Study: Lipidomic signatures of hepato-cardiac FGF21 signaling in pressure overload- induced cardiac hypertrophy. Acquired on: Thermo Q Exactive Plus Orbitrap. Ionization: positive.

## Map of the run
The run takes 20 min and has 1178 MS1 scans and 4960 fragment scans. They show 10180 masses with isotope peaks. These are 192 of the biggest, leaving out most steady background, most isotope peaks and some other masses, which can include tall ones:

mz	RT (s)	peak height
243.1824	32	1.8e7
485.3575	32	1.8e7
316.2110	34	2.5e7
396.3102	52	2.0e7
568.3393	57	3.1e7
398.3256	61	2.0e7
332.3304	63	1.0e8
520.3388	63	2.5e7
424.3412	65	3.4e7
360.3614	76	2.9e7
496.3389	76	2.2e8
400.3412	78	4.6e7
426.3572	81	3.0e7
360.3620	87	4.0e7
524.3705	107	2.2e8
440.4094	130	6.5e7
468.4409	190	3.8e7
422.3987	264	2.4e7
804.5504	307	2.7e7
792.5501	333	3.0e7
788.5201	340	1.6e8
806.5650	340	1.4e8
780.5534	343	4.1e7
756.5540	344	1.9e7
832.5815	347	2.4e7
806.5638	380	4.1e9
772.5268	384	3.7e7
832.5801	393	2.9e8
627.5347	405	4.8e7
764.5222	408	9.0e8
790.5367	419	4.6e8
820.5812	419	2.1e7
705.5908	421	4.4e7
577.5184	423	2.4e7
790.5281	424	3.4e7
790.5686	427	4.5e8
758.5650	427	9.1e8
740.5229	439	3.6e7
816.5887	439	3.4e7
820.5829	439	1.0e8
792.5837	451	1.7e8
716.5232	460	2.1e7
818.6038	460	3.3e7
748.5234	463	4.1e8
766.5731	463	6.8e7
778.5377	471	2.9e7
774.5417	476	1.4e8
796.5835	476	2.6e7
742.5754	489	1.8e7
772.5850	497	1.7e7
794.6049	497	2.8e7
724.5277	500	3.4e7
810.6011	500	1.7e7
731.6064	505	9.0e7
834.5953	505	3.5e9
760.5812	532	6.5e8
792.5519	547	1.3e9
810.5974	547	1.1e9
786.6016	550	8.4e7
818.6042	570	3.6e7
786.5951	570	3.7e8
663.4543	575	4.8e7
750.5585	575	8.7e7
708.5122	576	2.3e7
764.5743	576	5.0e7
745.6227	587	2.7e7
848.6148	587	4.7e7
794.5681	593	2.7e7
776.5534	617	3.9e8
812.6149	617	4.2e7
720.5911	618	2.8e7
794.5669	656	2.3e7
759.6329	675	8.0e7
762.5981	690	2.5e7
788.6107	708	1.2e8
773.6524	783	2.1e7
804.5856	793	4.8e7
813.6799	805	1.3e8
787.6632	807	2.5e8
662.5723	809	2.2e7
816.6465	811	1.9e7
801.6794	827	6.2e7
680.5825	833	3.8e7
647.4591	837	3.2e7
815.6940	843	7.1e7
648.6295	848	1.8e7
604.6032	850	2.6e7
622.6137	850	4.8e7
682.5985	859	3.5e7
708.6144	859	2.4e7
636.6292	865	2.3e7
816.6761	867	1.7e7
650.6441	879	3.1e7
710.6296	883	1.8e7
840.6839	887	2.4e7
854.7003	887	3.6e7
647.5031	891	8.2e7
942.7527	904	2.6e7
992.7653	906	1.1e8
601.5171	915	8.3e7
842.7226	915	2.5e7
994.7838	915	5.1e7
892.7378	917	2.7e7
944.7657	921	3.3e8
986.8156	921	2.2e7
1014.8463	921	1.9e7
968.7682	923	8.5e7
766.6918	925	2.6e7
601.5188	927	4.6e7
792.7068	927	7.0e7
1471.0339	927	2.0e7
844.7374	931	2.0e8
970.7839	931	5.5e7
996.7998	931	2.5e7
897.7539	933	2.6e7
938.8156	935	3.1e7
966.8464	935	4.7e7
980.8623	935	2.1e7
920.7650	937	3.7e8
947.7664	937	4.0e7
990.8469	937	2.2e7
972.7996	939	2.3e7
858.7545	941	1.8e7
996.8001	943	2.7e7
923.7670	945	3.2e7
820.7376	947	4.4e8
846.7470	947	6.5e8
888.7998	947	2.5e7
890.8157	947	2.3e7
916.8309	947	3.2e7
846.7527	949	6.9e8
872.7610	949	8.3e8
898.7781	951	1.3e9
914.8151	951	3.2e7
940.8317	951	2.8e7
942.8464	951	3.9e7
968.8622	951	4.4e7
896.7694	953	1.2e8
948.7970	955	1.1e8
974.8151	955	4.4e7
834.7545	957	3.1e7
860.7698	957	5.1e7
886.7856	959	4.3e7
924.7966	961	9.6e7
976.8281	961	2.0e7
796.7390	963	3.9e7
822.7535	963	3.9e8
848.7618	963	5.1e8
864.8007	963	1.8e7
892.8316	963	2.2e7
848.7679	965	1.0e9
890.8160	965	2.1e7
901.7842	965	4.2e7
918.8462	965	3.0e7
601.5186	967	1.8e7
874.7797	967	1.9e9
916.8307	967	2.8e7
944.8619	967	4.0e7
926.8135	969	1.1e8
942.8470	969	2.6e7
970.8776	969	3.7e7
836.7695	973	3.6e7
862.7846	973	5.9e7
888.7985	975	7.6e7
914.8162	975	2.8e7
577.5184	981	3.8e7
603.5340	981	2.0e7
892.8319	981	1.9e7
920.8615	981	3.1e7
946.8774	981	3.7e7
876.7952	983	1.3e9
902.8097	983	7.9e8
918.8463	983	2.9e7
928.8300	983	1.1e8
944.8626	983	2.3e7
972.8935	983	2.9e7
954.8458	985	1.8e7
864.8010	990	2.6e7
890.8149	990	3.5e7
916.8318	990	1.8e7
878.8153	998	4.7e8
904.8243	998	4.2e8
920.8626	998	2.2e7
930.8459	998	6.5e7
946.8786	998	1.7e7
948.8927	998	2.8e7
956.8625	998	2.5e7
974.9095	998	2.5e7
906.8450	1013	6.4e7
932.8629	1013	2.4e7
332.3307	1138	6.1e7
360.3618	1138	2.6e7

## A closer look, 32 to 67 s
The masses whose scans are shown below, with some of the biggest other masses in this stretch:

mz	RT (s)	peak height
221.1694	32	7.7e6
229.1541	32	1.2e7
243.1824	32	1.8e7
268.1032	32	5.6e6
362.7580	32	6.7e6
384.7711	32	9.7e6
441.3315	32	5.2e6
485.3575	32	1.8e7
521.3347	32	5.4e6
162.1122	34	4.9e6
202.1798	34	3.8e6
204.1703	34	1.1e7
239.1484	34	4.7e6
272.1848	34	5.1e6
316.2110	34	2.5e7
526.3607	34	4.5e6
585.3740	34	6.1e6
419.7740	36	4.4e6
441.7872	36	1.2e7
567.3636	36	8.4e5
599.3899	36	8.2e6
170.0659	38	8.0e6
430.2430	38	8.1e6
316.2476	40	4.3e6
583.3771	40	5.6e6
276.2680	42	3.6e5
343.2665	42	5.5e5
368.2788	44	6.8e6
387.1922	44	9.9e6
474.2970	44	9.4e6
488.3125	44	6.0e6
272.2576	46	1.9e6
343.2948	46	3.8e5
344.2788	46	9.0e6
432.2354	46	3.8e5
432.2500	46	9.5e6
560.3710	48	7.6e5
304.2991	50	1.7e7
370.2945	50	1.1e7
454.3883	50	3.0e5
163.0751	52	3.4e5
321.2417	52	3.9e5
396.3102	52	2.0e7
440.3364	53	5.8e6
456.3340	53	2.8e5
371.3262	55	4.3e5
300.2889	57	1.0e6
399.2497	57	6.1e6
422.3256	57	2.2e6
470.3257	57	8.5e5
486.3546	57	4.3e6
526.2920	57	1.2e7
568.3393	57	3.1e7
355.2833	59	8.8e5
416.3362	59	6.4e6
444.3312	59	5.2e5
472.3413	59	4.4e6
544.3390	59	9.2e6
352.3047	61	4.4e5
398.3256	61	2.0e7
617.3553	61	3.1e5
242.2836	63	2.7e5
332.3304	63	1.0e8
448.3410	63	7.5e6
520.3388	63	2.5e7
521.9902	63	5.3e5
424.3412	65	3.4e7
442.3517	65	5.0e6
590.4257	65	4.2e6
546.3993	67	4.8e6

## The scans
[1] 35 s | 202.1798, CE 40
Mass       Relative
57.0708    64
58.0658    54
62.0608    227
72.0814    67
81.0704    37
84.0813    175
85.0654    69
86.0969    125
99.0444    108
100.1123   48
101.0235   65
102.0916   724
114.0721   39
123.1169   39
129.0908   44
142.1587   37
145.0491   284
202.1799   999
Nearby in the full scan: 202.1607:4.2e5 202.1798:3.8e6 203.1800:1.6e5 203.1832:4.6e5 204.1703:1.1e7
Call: [M+H]+ of C11H23NO2, probably 4-Hydroxy-1-(2-hydroxyethyl)-2,2,6,6-tetramethylpiperidine, CC1(C)CC(O)CC(C)(C)N1CCO. Confidence 0.79.
Peak assignments: 57.0708: C4H9+; 58.0658: C3H8N+; 62.0608: C2H8NO+; 72.0814: C4H10N+; 81.0704: C6H9+; 84.0813: C5H10N+ tetrahydropyridinium (piperidine type); 85.0654: C5H9O+; 86.0969: C5H12N+; 99.0444: C5H7O2+; 100.1123: C6H14N+; 102.0916: C5H12NO+; 123.1169: C9H15+; 129.0908: C7H13O2+ (loss of C4H11N); 142.1587: C9H20N+ (loss of C2H4O2); 202.1799: C11H24NO2+ precursor
Possible structures for C11H23NO2 [M+H]+ (probability): 0.79 4-Hydroxy-1-(2-hydroxyethyl)-2,2,6,6-tetramethylpiperidine, CC1(C)CC(O)CC(C)(C)N1CCO; 0.07 1-(1-hydroxyethyl)-2,2,6,6-tetramethylpiperidin-4-ol, CC(O)N1C(C)(C)CC(O)CC1(C)C; 0.04 1-(2-hydroxyethyl)-2,2,5,5-tetramethylpiperidin-4-ol, CC1(C)CN(CCO)C(C)(C)CC1O; 0.10 not listed

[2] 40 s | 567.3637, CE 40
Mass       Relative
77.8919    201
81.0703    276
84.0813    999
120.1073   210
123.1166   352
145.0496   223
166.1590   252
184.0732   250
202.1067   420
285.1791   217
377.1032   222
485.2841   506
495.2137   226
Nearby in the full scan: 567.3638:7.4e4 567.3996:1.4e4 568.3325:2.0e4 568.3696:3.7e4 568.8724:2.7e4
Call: Likely formula C30H50N2O8 ([M+H]+, ion C30H51N2O8+). A better scan would help confirm this. Confidence 0.83.
Peak assignments: 81.0703: C6H9+; 84.0813: C5H10N+; 123.1166: C9H15+; 145.0496: C6H9O4+; 166.1590: C11H20N+

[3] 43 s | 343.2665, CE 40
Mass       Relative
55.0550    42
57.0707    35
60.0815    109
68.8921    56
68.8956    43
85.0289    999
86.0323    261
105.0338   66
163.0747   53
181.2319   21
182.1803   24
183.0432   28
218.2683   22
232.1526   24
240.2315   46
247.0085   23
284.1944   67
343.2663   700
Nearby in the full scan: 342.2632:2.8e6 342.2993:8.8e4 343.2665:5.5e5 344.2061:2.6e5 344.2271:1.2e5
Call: Ion formula C19H36NO4+; adduct and structure open. Confidence 0.98. Class: Fatty Acyls. What was isolated is the M+1 isotope of that ion.

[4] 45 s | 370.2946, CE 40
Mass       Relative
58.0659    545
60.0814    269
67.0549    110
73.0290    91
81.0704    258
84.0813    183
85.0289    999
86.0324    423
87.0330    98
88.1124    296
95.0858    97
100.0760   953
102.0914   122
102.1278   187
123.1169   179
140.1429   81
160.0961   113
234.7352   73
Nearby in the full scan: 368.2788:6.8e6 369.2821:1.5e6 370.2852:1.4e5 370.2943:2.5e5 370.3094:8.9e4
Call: Formula candidates: C21H40NO4+ 0.81. Assuming C21H40NO4+: peaks explained: 140.1429 C9H18N+, 123.1169 C9H15+, 102.1278 C6H16N+, 102.0914 C5H12NO+, 100.0760 C5H10NO+, 95.0858 C7H11+, 88.1124 C5H14N+, 85.0289 C4H5O2+, 84.0813 C5H10N+, 81.0704 C6H9+, 73.0290 C3H5O2+, 67.0549 C5H7+, 60.0814 C3H10N+, 58.0659 C3H8N+. The spectrum may be mixed.

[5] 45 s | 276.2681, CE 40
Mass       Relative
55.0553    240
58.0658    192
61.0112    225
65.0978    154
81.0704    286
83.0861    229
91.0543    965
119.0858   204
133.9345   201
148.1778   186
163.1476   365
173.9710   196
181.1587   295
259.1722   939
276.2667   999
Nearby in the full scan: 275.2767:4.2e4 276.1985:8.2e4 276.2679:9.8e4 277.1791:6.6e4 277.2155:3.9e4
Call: Fragments with one fitting formula: 119.0858 C9H11+, 91.0543 C7H7+, 83.0861 C6H11+, 81.0704 C6H9+, 58.0658 C3H8N+, 55.0553 C4H7+. Commonly read as 91.0543 (benzyl or tropylium), though other structures fit. The spectrum may be mixed.

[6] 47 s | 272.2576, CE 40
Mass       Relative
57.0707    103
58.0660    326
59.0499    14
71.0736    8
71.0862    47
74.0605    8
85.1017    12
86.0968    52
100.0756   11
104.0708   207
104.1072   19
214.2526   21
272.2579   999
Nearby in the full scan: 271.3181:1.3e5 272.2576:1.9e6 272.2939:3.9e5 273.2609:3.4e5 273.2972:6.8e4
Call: Likely 2-(Dodecyldimethylammonio)acetate, CCCCCCCCCCCC[N+](C)(C)CC(=O)[O-] or a close isomer (C16H33NO2, [M+H]+). Confidence 0.81. Class: Carboxylic acids and derivatives.
Peak assignments: 57.0707: C4H9+; 58.0660: C3H8N+; 59.0499: C3H7O+; 71.0862: C5H11+; 86.0968: C5H12N+; 104.0708: C4H10NO2+; 104.1072: C5H14NO+; 214.2526: C14H32N+ (loss of C2H2O2); 272.2579: C16H34NO2+ precursor

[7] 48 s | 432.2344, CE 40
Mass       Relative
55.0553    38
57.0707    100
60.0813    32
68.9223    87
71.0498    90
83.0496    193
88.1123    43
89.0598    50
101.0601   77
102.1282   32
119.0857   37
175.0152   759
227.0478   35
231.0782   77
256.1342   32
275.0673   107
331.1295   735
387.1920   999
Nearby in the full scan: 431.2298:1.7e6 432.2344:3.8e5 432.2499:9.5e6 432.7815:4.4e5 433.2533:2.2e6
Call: Fragments with one fitting formula: 89.0598 C4H9O2+, 83.0496 C5H7O+, 71.0498 C4H7O+, 57.0707 C4H9+. The spectrum may be mixed.

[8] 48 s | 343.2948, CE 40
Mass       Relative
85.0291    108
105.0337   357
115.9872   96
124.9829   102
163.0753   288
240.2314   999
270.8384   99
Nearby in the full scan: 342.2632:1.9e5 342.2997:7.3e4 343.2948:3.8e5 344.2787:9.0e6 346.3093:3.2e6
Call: Ion formula C19H39N2O3+; adduct and structure open. A better scan would help confirm this.

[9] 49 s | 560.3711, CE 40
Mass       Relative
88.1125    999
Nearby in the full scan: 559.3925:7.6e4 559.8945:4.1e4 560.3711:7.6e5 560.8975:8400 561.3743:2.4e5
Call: Fragments with one fitting formula: 88.1125 C5H14N+. Formula candidates: C29H55NO7P+ 0.65; C36H50NO4+ 0.09. The first would be C29H54NO7P as [M+H]+.

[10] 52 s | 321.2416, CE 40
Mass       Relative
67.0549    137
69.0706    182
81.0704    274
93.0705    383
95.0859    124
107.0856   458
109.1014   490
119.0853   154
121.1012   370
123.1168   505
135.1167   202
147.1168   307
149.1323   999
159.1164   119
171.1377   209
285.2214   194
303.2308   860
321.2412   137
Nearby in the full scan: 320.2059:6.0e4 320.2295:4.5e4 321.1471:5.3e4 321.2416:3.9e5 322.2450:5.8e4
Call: Ion formula C20H33O3+; adduct and structure open. Confidence 1.00.
Peak assignments: 67.0549: C5H7+; 69.0706: C5H9+; 81.0704: C6H9+; 93.0705: C7H9+; 95.0859: C7H11+; 107.0856: C8H11+; 109.1014: C8H13+; 119.0853: C9H11+; 121.1012: C9H13+; 123.1168: C9H15+; 135.1167: C10H15+; 147.1168: C11H15+; 149.1323: C11H17+; 159.1164: C12H15+; 171.1377: C10H19O2+; 285.2214: C20H29O+ (loss of 2 H2O); 321.2412: C20H33O3+ precursor

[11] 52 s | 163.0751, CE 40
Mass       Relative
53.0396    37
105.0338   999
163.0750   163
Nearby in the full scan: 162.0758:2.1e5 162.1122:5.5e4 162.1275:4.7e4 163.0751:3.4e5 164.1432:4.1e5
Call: Ion formula C10H11O2+; adduct and structure open. Confidence 0.98. Class: Benzene and substituted derivatives.
Peak assignments: 105.0338: C7H5O+ (loss of C3H6O); 163.0750: C10H11O2+ precursor

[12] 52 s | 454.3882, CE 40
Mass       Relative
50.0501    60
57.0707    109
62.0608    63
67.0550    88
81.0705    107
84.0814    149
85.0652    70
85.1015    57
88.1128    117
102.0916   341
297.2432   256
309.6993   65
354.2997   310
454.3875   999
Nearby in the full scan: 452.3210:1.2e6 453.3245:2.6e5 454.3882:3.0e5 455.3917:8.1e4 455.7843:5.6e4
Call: Formula only (level 4): ion C27H52NO4+; adduct uncertain.
Peak assignments: 57.0707: C4H9+; 62.0608: C2H8NO+; 67.0550: C5H7+; 81.0705: C6H9+; 84.0814: C5H10N+; 85.0652: C5H9O+; 85.1015: C6H13+; 88.1128: C5H14N+; 102.0916: C5H12NO+; 297.2432: C18H33O3+; 354.2997: C21H40NO3+; 454.3875: C27H52NO4+ precursor

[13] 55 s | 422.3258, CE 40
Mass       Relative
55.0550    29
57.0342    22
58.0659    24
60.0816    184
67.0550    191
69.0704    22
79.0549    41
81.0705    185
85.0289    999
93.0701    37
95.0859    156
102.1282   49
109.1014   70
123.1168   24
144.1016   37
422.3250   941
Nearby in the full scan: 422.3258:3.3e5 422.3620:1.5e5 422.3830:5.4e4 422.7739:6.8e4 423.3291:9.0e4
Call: Ion formula C25H44NO4+; adduct and structure open. Confidence 1.00. Class: Fatty Acyls.
Peak assignments: 60.0816: C3H10N+; 67.0550: C5H7+; 79.0549: C6H7+; 81.0705: C6H9+; 85.0289: C4H5O2+; 95.0859: C7H11+; 102.1282: C6H16N+; 109.1014: C8H13+; 422.3250: C25H44NO4+ precursor

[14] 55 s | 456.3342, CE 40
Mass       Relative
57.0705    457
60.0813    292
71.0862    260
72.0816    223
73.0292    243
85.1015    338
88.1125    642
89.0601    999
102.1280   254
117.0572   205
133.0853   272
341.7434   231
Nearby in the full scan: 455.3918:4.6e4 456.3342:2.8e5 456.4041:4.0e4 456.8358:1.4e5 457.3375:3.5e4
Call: Fragments with one fitting formula: 102.1280 C6H16N+, 89.0601 C4H9O2+, 88.1125 C5H14N+, 85.1015 C6H13+, 73.0292 C3H5O2+, 72.0816 C4H10N+, 71.0862 C5H11+, 60.0813 C3H10N+, 57.0705 C4H9+. Commonly read as 89.0601 (polyethylene glycol unit), though other structures fit. Formula candidates: C25H46NO6+ 0.11.

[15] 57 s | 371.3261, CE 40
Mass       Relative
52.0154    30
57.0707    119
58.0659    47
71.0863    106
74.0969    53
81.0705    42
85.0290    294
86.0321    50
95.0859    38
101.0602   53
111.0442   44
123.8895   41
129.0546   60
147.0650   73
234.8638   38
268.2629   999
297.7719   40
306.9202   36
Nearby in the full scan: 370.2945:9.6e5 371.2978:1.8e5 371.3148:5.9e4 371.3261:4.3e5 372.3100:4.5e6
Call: Ion formula C21H43N2O3+; adduct and structure open. Confidence 1.00. Class: Carboxylic acids and derivatives.
Peak assignments: 57.0707: C4H9+; 58.0659: C3H8N+; 71.0863: C5H11+; 74.0969: C4H12N+; 81.0705: C6H9+; 85.0290: C4H5O2+; 101.0602: C5H9O2+; 111.0442: C6H7O2+; 129.0546: C6H9O3+; 268.2629: C17H34NO+

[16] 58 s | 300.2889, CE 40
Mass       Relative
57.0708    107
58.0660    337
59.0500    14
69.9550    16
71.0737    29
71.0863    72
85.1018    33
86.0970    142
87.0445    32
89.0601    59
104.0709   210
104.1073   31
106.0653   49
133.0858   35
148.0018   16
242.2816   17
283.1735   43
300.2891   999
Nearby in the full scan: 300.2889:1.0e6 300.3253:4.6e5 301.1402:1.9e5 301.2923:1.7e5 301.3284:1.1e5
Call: Ion formula C18H38NO2+; adduct and structure open. Confidence 1.00.
Peak assignments: 57.0708: C4H9+; 58.0660: C3H8N+; 59.0500: C3H7O+; 71.0863: C5H11+; 85.1018: C6H13+; 86.0970: C5H12N+; 87.0445: C4H7O2+; 104.0709: C4H10NO2+; 104.1073: C5H14NO+; 300.2891: C18H38NO2+ precursor
Possible structures (probability): 0.06 laurcetium, CCCCCCCCCCCC[N+](C)(C)CC(=O)OCC as [M]+; 0.04 carboxymethyl-dimethyl-tetradecylazanium, CCCCCCCCCCCCCC[N+](C)(C)CC(=O)O as [M+H]+; 0.90 not listed

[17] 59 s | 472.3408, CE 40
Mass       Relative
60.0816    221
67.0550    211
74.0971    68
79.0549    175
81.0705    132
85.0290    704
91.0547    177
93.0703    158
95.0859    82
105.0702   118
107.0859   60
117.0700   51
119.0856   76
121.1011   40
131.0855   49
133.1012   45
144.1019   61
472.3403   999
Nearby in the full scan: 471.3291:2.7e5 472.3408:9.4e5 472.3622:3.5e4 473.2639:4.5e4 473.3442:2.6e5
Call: Ion formula C29H46NO4+; adduct and structure open. Confidence 1.00. Class: Fatty Acyls.
Peak assignments: 60.0816: C3H10N+; 67.0550: C5H7+; 74.0971: C4H12N+; 79.0549: C6H7+; 81.0705: C6H9+; 85.0290: C4H5O2+; 91.0547: C7H7+; 93.0703: C7H9+; 95.0859: C7H11+; 105.0702: C8H9+; 107.0859: C8H11+; 117.0700: C9H9+; 119.0856: C9H11+; 121.1011: C9H13+; 131.0855: C10H11+; 133.1012: C10H13+; 144.1019: C7H14NO2+; 472.3403: C29H46NO4+ precursor

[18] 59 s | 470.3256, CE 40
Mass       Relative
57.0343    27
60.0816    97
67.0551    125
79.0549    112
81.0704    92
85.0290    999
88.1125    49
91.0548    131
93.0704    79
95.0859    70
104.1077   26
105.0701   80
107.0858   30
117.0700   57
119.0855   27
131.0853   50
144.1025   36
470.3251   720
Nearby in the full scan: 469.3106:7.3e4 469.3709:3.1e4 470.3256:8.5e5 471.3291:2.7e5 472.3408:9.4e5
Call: Ion formula C29H44NO4+; adduct and structure open. Confidence 0.99. Class: Fatty Acyls.
Peak assignments: 60.0816: C3H10N+; 67.0551: C5H7+; 79.0549: C6H7+; 81.0704: C6H9+; 85.0290: C4H5O2+; 88.1125: C5H14N+; 91.0548: C7H7+; 93.0704: C7H9+; 95.0859: C7H11+; 105.0701: C8H9+; 117.0700: C9H9+; 131.0853: C10H11+; 470.3251: C29H44NO4+ precursor

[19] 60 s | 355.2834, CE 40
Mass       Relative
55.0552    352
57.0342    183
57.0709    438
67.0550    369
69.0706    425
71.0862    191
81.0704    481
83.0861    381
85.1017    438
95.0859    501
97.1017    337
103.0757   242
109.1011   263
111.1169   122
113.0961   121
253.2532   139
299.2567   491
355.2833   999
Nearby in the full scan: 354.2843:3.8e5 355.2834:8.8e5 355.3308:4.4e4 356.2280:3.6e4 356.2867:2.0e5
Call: Ion formula C21H39O4+; adduct and structure open. Confidence 1.00.
Peak assignments: 55.0552: C4H7+; 57.0342: C3H5O+; 57.0709: C4H9+; 67.0550: C5H7+; 69.0706: C5H9+; 71.0862: C5H11+; 81.0704: C6H9+; 83.0861: C6H11+; 85.1017: C6H13+; 95.0859: C7H11+; 97.1017: C7H13+; 103.0757: C5H11O2+; 109.1011: C8H13+; 111.1169: C8H15+; 113.0961: C7H13O+; 253.2532: C17H33O+; 355.2833: C21H39O4+ precursor

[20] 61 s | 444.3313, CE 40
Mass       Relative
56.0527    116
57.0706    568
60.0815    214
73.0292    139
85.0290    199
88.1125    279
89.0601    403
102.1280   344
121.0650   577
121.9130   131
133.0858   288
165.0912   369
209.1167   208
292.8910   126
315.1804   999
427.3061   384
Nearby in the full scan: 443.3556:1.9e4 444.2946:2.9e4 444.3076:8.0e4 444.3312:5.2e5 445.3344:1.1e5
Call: Ion formula C24H46NO6+; adduct and structure open. Confidence 1.00. Class: Benzene and substituted derivatives.
Peak assignments: 57.0706: C4H9+; 73.0292: C3H5O2+; 85.0290: C4H5O2+; 121.0650: C8H9O+; 165.0912: C10H13O2+; 209.1167: C12H17O3+; 315.1804: C16H27O6+; 427.3061: C24H43O6+ (loss of NH3)

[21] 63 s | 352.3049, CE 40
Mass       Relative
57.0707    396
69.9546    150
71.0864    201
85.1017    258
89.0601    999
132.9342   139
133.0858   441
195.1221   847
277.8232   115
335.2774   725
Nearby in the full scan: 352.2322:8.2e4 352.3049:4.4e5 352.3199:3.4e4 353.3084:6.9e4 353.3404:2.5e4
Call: Likely formula C18H38O5 ([M+NH4]+, ion C18H42NO5+). Confidence 0.94. Class: Organooxygen compounds.
Peak assignments: 57.0707: C4H9+; 71.0864: C5H11+; 85.1017: C6H13+
Possible structures for C18H38O5 [M+NH4]+ (probability): 0.37 2-[2-[2-(2-decoxyethoxy)ethoxy]ethoxy]ethanol, CCCCCCCCCCOCCOCCOCCOCCO; 0.05 2-[2-[2-[2-(8-methylnonoxy)ethoxy]ethoxy]ethoxy]ethanol, CC(C)CCCCCCCOCCOCCOCCOCCO; 0.58 not listed

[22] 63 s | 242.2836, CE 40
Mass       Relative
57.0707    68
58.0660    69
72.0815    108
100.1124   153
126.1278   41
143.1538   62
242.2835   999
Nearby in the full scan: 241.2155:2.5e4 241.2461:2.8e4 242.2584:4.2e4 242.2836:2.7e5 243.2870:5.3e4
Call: Ion formula C16H36N+; adduct and structure open. Confidence 0.99. Class: Organonitrogen compounds.
Peak assignments: 57.0707: C4H9+; 58.0660: C3H8N+; 72.0815: C4H10N+; 100.1124: C6H14N+; 242.2835: C16H36N+ precursor

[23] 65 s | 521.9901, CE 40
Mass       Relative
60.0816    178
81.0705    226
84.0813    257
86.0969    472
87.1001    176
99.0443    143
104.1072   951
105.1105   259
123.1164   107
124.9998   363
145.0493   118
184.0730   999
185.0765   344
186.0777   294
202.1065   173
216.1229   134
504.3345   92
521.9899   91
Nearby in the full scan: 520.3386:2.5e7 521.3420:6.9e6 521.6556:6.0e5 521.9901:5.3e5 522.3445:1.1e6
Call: Fragments with one fitting formula: 123.1164 C9H15+, 104.1072 C5H14NO+, 86.0969 C5H12N+, 84.0813 C5H10N+, 81.0705 C6H9+, 60.0816 C3H10N+. Commonly read as 104.1072 (choline), 84.0813 (lysine or pipecolate immonium), though other structures fit. The spectrum may be mixed.

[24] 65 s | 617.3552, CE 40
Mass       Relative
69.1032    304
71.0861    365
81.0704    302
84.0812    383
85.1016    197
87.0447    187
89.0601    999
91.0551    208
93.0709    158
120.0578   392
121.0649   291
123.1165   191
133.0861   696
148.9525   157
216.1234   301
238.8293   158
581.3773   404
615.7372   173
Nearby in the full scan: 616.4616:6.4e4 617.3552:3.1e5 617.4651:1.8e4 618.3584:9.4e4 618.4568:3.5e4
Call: Fragments with one fitting formula: 123.1165 C9H15+, 93.0709 C7H9+, 91.0551 C7H7+, 89.0601 C4H9O2+, 87.0447 C4H7O2+, 85.1016 C6H13+, 84.0812 C5H10N+, 81.0704 C6H9+, 71.0861 C5H11+. Commonly read as 91.0551 (benzyl or tropylium), 89.0601 (polyethylene glycol unit), 84.0812 (lysine or pipecolate immonium), though other structures fit.

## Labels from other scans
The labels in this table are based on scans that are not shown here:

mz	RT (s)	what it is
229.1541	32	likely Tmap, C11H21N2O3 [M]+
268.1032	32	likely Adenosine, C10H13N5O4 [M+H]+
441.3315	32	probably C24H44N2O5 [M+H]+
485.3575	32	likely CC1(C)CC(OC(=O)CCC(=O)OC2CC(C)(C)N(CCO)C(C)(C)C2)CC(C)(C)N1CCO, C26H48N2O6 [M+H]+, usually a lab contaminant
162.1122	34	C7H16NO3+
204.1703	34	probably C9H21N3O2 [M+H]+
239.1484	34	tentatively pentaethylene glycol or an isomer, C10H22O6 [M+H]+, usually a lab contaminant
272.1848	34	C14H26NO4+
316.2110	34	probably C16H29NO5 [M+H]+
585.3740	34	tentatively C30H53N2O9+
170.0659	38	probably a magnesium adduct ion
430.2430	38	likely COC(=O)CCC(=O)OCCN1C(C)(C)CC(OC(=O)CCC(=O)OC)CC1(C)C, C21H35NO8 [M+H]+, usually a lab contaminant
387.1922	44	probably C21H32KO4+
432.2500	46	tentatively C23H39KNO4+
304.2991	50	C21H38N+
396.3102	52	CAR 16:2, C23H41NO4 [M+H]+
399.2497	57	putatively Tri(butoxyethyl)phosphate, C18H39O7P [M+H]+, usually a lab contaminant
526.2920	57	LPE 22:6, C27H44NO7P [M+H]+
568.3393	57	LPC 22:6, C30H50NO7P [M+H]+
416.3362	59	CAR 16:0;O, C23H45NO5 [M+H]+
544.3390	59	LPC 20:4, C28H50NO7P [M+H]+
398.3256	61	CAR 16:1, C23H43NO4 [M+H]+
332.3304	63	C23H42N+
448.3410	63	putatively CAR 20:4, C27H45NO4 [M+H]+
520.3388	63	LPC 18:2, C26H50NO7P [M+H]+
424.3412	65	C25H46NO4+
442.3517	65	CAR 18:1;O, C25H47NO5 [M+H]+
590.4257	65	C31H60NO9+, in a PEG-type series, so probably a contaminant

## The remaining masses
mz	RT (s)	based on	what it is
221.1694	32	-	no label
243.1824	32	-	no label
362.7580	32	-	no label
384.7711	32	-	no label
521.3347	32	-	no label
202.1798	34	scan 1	likely 4-Hydroxy-1-(2-hydroxyethyl)-2,2,6,6-tetramethylpiperidine, C11H23NO2 [M+H]+, usually a lab contaminant
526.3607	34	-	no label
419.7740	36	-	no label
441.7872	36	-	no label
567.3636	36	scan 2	probably C30H50N2O8 [M+H]+
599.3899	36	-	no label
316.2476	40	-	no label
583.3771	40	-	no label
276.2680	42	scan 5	no label
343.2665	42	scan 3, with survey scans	probably an isotope peak of 342.2632
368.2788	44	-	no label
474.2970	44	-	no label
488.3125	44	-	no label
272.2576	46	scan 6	likely 2-(Dodecyldimethylammonio)acetate or an isomer, C16H33NO2 [M+H]+, usually a lab contaminant
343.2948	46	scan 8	probably C19H39N2O3+
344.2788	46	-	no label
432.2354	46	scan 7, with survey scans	probably an isotope peak of 431.2300
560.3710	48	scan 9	no label
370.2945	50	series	likely a PEG-type polymer or detergent, in a series with steps of C2H4O
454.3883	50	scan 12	C27H52NO4+
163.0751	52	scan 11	C10H11O2+
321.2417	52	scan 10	C20H33O3+
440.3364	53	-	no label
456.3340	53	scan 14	no label
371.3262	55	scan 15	C21H43N2O3+
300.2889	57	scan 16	C18H38NO2+
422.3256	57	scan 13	C25H44NO4+
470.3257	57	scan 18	C29H44NO4+
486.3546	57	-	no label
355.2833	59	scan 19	C21H39O4+
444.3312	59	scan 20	C24H46NO6+
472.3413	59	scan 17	C29H46NO4+
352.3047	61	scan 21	probably C18H38O5 [M+NH4]+
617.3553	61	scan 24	no label
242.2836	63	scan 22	C16H36N+
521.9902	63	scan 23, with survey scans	probably an isotope peak of 521.6557
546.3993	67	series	likely a PEG-type polymer or detergent, in a series with steps of C2H4O